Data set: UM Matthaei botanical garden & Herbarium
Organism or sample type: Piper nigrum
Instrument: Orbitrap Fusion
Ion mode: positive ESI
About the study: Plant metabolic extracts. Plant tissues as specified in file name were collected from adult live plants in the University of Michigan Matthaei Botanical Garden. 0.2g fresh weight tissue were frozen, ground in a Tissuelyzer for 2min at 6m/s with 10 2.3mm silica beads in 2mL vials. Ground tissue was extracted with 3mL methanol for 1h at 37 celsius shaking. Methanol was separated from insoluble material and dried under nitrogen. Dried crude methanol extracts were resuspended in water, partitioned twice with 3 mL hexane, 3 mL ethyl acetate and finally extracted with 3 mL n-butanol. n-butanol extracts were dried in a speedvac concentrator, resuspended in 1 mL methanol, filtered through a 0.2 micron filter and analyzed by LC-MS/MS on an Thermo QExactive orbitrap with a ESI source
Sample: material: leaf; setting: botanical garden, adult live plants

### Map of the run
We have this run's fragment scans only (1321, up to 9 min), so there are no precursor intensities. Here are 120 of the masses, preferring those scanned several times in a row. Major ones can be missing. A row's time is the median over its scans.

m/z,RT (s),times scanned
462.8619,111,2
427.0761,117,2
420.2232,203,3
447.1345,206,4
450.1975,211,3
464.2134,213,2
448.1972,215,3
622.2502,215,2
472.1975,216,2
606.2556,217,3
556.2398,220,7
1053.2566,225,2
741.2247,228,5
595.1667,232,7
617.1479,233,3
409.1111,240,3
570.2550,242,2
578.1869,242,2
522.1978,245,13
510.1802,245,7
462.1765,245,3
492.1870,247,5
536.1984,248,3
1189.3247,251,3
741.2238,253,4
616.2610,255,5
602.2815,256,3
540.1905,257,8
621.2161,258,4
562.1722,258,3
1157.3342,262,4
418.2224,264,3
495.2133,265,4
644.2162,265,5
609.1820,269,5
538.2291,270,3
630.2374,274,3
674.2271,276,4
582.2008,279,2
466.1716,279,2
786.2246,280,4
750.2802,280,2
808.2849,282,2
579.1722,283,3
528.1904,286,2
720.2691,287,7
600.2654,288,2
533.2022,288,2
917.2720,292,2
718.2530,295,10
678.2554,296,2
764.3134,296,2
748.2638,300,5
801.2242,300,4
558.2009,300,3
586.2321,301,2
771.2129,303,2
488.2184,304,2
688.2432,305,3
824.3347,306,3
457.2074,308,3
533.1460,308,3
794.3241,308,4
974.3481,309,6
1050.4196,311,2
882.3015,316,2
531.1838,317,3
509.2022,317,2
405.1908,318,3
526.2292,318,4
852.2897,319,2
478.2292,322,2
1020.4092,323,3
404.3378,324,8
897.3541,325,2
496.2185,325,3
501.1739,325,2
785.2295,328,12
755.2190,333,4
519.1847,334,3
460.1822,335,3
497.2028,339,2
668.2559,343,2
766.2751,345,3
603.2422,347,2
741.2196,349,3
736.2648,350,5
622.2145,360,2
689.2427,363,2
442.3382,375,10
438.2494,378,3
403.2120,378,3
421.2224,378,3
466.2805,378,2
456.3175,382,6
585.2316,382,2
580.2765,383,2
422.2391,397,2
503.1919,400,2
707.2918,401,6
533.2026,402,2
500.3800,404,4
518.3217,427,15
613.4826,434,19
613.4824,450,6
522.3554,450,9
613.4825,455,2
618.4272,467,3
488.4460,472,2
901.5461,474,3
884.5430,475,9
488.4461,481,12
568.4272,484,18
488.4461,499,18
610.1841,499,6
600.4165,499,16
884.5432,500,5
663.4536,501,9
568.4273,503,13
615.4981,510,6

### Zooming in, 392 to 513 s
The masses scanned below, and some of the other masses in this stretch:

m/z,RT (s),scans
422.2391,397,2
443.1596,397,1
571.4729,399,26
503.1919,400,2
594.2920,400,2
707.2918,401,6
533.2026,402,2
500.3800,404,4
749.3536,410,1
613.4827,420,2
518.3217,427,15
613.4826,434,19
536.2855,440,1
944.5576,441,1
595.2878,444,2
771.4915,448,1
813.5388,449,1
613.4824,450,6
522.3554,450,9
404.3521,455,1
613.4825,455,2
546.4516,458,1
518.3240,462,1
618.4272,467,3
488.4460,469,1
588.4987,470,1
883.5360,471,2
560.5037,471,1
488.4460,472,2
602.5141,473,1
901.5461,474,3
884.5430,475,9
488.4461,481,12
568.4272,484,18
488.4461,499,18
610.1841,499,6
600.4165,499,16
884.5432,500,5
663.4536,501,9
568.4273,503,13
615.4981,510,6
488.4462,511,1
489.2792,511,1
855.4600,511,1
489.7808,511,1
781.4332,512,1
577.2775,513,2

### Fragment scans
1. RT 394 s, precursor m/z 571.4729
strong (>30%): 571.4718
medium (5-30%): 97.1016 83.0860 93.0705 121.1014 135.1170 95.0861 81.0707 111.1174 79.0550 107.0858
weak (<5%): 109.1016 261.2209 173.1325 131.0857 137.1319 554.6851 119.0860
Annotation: Ion formula probably C37H63O4+.
Peaks: 79.0550 C6H7+; 81.0707 C6H9+; 83.0860 C6H11+; 93.0705 C7H9+; 95.0861 C7H11+; 97.1016 C7H13+; 107.0858 C8H11+; 109.1016 C8H13+; 111.1174 C8H15+; 119.0860 C9H11+; 121.1014 C9H13+; 131.0857 C10H11+; 135.1170 C10H15+; 137.1319 C10H17+; 173.1325 C13H17+; 261.2209 C18H29O+; 571.4718 C37H63O4+ (precursor)

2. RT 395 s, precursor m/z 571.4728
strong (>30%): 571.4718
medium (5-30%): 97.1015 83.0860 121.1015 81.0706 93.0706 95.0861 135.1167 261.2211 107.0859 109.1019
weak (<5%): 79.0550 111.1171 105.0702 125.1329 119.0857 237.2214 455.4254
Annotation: Ion formula probably C37H63O4+.
Peaks: 79.0550 C6H7+; 81.0706 C6H9+; 83.0860 C6H11+; 93.0706 C7H9+; 95.0861 C7H11+; 97.1015 C7H13+; 105.0702 C8H9+; 107.0859 C8H11+; 109.1019 C8H13+; 111.1171 C8H15+; 119.0857 C9H11+; 121.1015 C9H13+; 125.1329 C9H17+; 135.1167 C10H15+; 237.2214 C16H29O+; 261.2211 C18H29O+; 455.4254 C32H55O+; 571.4718 C37H63O4+ (precursor)

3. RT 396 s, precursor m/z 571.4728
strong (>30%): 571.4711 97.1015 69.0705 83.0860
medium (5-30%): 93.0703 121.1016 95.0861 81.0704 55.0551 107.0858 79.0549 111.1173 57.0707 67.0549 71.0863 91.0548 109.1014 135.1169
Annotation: Ion formula probably C37H63O4+.
Peaks: 55.0551 C4H7+; 57.0707 C4H9+; 67.0549 C5H7+; 69.0705 C5H9+; 71.0863 C5H11+; 79.0549 C6H7+; 81.0704 C6H9+; 83.0860 C6H11+; 91.0548 C7H7+; 93.0703 C7H9+; 95.0861 C7H11+; 97.1015 C7H13+; 107.0858 C8H11+; 109.1014 C8H13+; 111.1173 C8H15+; 121.1016 C9H13+; 135.1169 C10H15+; 571.4711 C37H63O4+ (precursor)

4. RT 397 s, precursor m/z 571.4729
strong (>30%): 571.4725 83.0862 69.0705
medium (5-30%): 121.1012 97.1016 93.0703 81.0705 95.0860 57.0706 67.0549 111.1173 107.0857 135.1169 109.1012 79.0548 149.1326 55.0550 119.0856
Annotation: Ion formula probably C37H63O4+.
Peaks: 55.0550 C4H7+; 57.0706 C4H9+; 67.0549 C5H7+; 69.0705 C5H9+; 79.0548 C6H7+; 81.0705 C6H9+; 83.0862 C6H11+; 93.0703 C7H9+; 95.0860 C7H11+; 97.1016 C7H13+; 107.0857 C8H11+; 109.1012 C8H13+; 111.1173 C8H15+; 119.0856 C9H11+; 121.1012 C9H13+; 135.1169 C10H15+; 149.1326 C11H17+; 571.4725 C37H63O4+ (precursor)

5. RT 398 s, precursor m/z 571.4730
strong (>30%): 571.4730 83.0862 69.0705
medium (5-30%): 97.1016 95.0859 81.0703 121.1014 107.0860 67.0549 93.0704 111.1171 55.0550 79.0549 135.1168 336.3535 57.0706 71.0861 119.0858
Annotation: Ion formula probably C37H63O4+.
Peaks: 55.0550 C4H7+; 57.0706 C4H9+; 67.0549 C5H7+; 69.0705 C5H9+; 71.0861 C5H11+; 79.0549 C6H7+; 81.0703 C6H9+; 83.0862 C6H11+; 93.0704 C7H9+; 95.0859 C7H11+; 97.1016 C7H13+; 107.0860 C8H11+; 111.1171 C8H15+; 119.0858 C9H11+; 121.1014 C9H13+; 135.1168 C10H15+; 571.4730 C37H63O4+ (precursor)

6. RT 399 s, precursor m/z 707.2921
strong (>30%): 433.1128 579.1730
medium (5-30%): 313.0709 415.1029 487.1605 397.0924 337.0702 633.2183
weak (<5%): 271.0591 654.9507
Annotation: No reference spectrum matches. Tentative formulas, best first: C35H47O15+, score 0.81. If right, neutral C35H46O15, [M+H]+. If C35H47O15+: fragment formulas: 633.2183 C31H37O14+, 579.1730 C27H31O14+, 487.1605 C25H27O10+, 433.1128 C21H21O10+, 415.1029 C21H19O9+, 397.0924 C21H17O8+, 337.0702 C19H13O6+, 313.0709 C17H13O6+.

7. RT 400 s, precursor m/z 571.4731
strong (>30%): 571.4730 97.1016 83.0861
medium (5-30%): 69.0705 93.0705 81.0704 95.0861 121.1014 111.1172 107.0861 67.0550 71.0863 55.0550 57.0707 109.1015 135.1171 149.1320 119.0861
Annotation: Ion formula probably C37H63O4+.
Peaks: 55.0550 C4H7+; 57.0707 C4H9+; 67.0550 C5H7+; 69.0705 C5H9+; 71.0863 C5H11+; 81.0704 C6H9+; 83.0861 C6H11+; 93.0705 C7H9+; 95.0861 C7H11+; 97.1016 C7H13+; 107.0861 C8H11+; 109.1015 C8H13+; 111.1172 C8H15+; 119.0861 C9H11+; 121.1014 C9H13+; 135.1171 C10H15+; 149.1320 C11H17+; 571.4730 C37H63O4+ (precursor)

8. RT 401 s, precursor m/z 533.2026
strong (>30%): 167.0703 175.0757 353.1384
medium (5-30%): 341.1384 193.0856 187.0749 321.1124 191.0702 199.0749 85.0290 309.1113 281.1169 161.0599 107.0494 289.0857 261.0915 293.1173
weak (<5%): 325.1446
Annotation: Tentatively COc1cc(C2Oc3c(OC)cc(C=CCO)cc3C2COC2OC(CO)C(O)C(O)C2O)cc(OC)c1O or a related isomer (C27H34O12, [M+H-H2O]+). Class: 2-arylbenzofuran flavonoids.
Peaks: 85.0290 C4H5O2+; 107.0494 C7H7O+; 161.0599 C10H9O2+; 167.0703 C9H11O3+; 175.0757 C11H11O2+; 187.0749 C12H11O2+; 191.0702 C11H11O3+; 193.0856 C11H13O3+; 199.0749 C13H11O2+; 261.0915 C18H13O2+; 281.1169 C18H17O3+; 289.0857 C19H13O3+; 293.1173 C19H17O3+; 309.1113 C19H17O4+; 321.1124 C20H17O4+; 325.1446 C20H21O4+; 341.1384 C20H21O5+; 353.1384 C21H21O5+

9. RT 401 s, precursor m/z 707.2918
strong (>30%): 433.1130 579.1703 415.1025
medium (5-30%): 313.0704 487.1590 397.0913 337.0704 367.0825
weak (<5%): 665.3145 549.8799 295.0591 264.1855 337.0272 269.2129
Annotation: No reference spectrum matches. Tentative formulas, best first: C35H47O15+, score 0.74. If right, neutral C35H46O15, [M+H]+. If C35H47O15+: fragments: 579.1703 C27H31O14+, 487.1590 C25H27O10+, 433.1130 C21H21O10+, 415.1025 C21H19O9+, 397.0913 C21H17O8+, 367.0825 C20H15O7+, 337.0704 C19H13O6+, 313.0704 C17H13O6+, 295.0591 C17H11O5+, 269.2129 C16H29O3+.

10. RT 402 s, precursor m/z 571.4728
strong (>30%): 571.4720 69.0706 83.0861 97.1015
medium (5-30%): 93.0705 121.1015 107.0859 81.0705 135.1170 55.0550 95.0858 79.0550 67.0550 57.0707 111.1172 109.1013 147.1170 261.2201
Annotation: Ion formula probably C37H63O4+.
Peaks: 55.0550 C4H7+; 57.0707 C4H9+; 67.0550 C5H7+; 69.0706 C5H9+; 79.0550 C6H7+; 81.0705 C6H9+; 83.0861 C6H11+; 93.0705 C7H9+; 95.0858 C7H11+; 97.1015 C7H13+; 107.0859 C8H11+; 109.1013 C8H13+; 111.1172 C8H15+; 121.1015 C9H13+; 135.1170 C10H15+; 147.1170 C11H15+; 571.4720 C37H63O4+ (precursor)

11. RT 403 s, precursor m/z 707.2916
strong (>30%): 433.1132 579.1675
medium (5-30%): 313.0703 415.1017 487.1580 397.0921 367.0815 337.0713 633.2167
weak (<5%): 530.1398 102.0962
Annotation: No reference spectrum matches. Tentative formulas, best first: C33H48NaO15+, score 0.13.

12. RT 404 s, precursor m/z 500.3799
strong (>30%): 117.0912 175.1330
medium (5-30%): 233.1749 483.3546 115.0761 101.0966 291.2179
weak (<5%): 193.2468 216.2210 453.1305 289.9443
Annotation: Likely PPG (8), CC(O)COC(C)COC(C)COC(C)COC(C)COC(C)COC(C)COC(C)CO (C24H50O9, [M+NH4]+). Class: Organooxygen compounds.
Peaks: 101.0966 C6H13O+; 115.0761 C6H11O2+; 117.0912 C6H13O2+; 175.1330 C9H19O3+; 233.1749 C12H25O4+; 483.3546 C24H51O9+ loss of NH3
Candidates for C24H50O9 [M+NH4]+, with the chance of each: PPG (8), CC(O)COC(C)COC(C)COC(C)COC(C)COC(C)COC(C)COC(C)CO (76%); OCCCOCCCOCCCOCCCOCCCOCCCOCCCOCCCO (5%); CC(O)COC(C)COC(C)COC(C)COCC(C)OCC(C)OCC(C)OCC(C)O (4%); none of these (15%)

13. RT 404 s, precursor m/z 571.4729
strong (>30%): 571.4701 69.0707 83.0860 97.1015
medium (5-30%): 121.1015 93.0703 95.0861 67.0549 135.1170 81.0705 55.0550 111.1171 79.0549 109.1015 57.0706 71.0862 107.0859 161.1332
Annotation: Ion formula probably C37H63O4+.
Peaks: 55.0550 C4H7+; 57.0706 C4H9+; 67.0549 C5H7+; 69.0707 C5H9+; 71.0862 C5H11+; 79.0549 C6H7+; 81.0705 C6H9+; 83.0860 C6H11+; 93.0703 C7H9+; 95.0861 C7H11+; 97.1015 C7H13+; 107.0859 C8H11+; 109.1015 C8H13+; 111.1171 C8H15+; 121.1015 C9H13+; 135.1170 C10H15+; 161.1332 C12H17+; 571.4701 C37H63O4+ (precursor)

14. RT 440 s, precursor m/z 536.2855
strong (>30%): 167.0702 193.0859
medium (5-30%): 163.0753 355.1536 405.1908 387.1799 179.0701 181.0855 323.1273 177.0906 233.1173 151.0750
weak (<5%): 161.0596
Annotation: Ion formula probably C28H42NO9+.
Peaks: 151.0750 C9H11O2+; 161.0596 C10H9O2+; 163.0753 C10H11O2+; 167.0702 C9H11O3+; 177.0906 C11H13O2+; 179.0701 C10H11O3+; 181.0855 C10H13O3+; 193.0859 C11H13O3+; 233.1173 C14H17O3+; 387.1799 C22H27O6+; 405.1908 C22H29O7+

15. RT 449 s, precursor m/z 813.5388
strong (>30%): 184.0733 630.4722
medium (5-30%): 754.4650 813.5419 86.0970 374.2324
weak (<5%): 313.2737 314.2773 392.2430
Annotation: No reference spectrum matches. Formula: undetermined. Neutral losses: C3H9N to 754.4650. By mass alone: 86.0970 C5H12N+.

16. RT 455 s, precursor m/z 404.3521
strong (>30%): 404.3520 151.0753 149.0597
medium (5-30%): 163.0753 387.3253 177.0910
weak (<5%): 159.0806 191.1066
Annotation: Composition C26H46NO2+; not identified further. Class: Carboxylic acids and derivatives.
Peaks: 149.0597 C9H9O2+; 151.0753 C9H11O2+; 159.0806 C11H11O+; 163.0753 C10H11O2+; 177.0910 C11H13O2+; 191.1066 C12H15O2+; 387.3253 C26H43O2+ loss of NH3; 404.3520 C26H46NO2+ (precursor)

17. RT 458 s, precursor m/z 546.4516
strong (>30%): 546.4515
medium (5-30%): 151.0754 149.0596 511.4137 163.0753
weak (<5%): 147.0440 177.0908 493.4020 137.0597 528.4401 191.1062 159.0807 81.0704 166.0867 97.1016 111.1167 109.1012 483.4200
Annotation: Ion formula probably C34H60NO4+.
Peaks: 81.0704 C6H9+; 97.1016 C7H13+; 109.1012 C8H13+; 111.1167 C8H15+; 137.0597 C8H9O2+; 147.0440 C9H7O2+; 149.0596 C9H9O2+; 151.0754 C9H11O2+; 159.0807 C11H11O+; 163.0753 C10H11O2+; 166.0867 C9H12NO2+; 177.0908 C11H13O2+; 191.1062 C12H15O2+; 483.4200 C33H55O2+ loss of CH5NO2; 511.4137 C34H55O3+ loss of H2O + NH3; 528.4401 C34H58NO3+ loss of H2O; 546.4515 C34H60NO4+ (precursor)

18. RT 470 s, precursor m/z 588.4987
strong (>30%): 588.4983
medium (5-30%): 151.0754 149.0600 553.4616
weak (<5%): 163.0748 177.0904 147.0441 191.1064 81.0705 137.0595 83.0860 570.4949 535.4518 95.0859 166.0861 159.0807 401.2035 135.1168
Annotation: Ion formula probably C37H66NO4+.
Peaks: 81.0705 C6H9+; 83.0860 C6H11+; 95.0859 C7H11+; 135.1168 C10H15+; 137.0595 C8H9O2+; 147.0441 C9H7O2+; 149.0600 C9H9O2+; 151.0754 C9H11O2+; 159.0807 C11H11O+; 163.0748 C10H11O2+; 166.0861 C9H12NO2+; 177.0904 C11H13O2+; 191.1064 C12H15O2+; 535.4518 C37H59O2+ loss of 2 H2O + NH3; 553.4616 C37H61O3+ loss of H2O + NH3; 588.4983 C37H66NO4+ (precursor)

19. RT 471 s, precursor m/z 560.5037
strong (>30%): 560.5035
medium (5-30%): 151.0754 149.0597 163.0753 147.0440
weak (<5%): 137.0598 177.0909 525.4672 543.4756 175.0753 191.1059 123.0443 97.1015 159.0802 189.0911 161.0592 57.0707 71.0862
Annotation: Composition C36H66NO3+; not identified further.
Peaks: 57.0707 C4H9+; 71.0862 C5H11+; 97.1015 C7H13+; 123.0443 C7H7O2+; 137.0598 C8H9O2+; 147.0440 C9H7O2+; 149.0597 C9H9O2+; 151.0754 C9H11O2+; 159.0802 C11H11O+; 161.0592 C10H9O2+; 163.0753 C10H11O2+; 175.0753 C11H11O2+; 177.0909 C11H13O2+; 189.0911 C12H13O2+; 525.4672 C36H61O2+ loss of H2O + NH3; 543.4756 C36H63O3+ loss of NH3; 560.5035 C36H66NO3+ (precursor)

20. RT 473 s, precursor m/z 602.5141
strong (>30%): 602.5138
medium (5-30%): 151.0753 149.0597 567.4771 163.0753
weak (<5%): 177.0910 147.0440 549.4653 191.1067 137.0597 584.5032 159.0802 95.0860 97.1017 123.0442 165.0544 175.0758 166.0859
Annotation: Composition C38H68NO4+; not identified further.
Peaks: 95.0860 C7H11+; 97.1017 C7H13+; 123.0442 C7H7O2+; 137.0597 C8H9O2+; 147.0440 C9H7O2+; 149.0597 C9H9O2+; 151.0753 C9H11O2+; 159.0802 C11H11O+; 163.0753 C10H11O2+; 165.0544 C9H9O3+; 166.0859 C9H12NO2+; 175.0758 C11H11O2+; 177.0910 C11H13O2+; 191.1067 C12H15O2+; 549.4653 C38H61O2+ loss of 2 H2O + NH3; 567.4771 C38H63O3+ loss of H2O + NH3; 584.5032 C38H66NO3+ loss of H2O; 602.5138 C38H68NO4+ (precursor)

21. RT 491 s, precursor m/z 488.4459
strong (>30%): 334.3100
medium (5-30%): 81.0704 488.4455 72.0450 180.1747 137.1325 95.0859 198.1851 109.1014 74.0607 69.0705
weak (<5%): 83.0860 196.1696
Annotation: Ion formula probably C32H58NO2+.
Peaks: 69.0705 C5H9+; 72.0450 C3H6NO+; 74.0607 C3H8NO+; 81.0704 C6H9+; 83.0860 C6H11+; 95.0859 C7H11+; 109.1014 C8H13+; 137.1325 C10H17+; 180.1747 C12H22N+; 196.1696 C12H22NO+; 198.1851 C12H24NO+; 334.3100 C22H40NO+; 488.4455 C32H58NO2+ (precursor)

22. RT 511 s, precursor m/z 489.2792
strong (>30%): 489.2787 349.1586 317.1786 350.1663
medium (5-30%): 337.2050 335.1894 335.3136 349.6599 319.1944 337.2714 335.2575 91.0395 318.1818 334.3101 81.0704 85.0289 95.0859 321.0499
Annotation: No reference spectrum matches. Formula: undetermined. By mass alone: 95.0859 C7H11+, 91.0395 C3H7O3+, 85.0289 C4H5O2+, 81.0704 C6H9+.

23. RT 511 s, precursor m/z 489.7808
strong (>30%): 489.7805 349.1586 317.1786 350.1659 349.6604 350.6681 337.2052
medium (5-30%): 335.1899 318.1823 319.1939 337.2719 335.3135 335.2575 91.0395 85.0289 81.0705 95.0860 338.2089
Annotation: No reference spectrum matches. Formula: undetermined. By mass alone: 95.0860 C7H11+, 91.0395 C3H7O3+, 85.0289 C4H5O2+, 81.0705 C6H9+.

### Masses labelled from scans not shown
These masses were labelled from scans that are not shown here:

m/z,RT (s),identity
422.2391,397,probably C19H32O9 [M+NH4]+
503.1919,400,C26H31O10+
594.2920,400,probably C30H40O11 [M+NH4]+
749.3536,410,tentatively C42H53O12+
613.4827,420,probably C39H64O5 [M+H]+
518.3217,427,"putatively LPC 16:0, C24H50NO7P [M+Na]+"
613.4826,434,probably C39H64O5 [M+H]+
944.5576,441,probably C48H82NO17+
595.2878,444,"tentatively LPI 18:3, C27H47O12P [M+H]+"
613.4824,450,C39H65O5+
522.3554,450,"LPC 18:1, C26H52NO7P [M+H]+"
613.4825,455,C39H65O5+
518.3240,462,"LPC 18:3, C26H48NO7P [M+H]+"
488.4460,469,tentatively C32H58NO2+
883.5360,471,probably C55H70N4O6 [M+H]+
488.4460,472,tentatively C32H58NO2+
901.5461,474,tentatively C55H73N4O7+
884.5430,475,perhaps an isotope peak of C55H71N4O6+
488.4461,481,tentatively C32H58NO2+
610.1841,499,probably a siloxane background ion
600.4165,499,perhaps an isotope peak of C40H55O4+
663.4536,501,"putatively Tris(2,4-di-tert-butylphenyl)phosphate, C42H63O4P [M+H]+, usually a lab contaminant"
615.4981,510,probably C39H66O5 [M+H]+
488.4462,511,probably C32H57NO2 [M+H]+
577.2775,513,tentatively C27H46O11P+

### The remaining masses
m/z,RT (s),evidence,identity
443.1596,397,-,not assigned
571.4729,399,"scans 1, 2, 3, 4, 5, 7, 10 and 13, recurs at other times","tentatively C37H63O4+ (perhaps background, or a peak's tail)"
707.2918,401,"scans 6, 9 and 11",not assigned
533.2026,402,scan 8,"tentatively COc1cc(C2Oc3c(OC)cc(C=CCO)cc3C2COC2OC(CO)C(O)C(O)C2O)cc(OC)c1O or an isomer, C27H34O12 [M+H-H2O]+"
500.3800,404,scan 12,"likely PPG (8), C24H50O9 [M+NH4]+, usually a lab contaminant"
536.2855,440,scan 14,tentatively C28H42NO9+
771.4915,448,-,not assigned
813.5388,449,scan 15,not assigned
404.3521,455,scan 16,C26H46NO2+
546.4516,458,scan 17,tentatively C34H60NO4+
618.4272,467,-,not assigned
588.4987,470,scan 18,tentatively C37H66NO4+
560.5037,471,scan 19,C36H66NO3+
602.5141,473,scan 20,C38H68NO4+
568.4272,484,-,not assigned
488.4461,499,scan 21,tentatively C32H58NO2+
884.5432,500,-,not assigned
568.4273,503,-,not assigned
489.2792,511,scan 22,not assigned
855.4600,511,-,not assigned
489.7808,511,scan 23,not assigned
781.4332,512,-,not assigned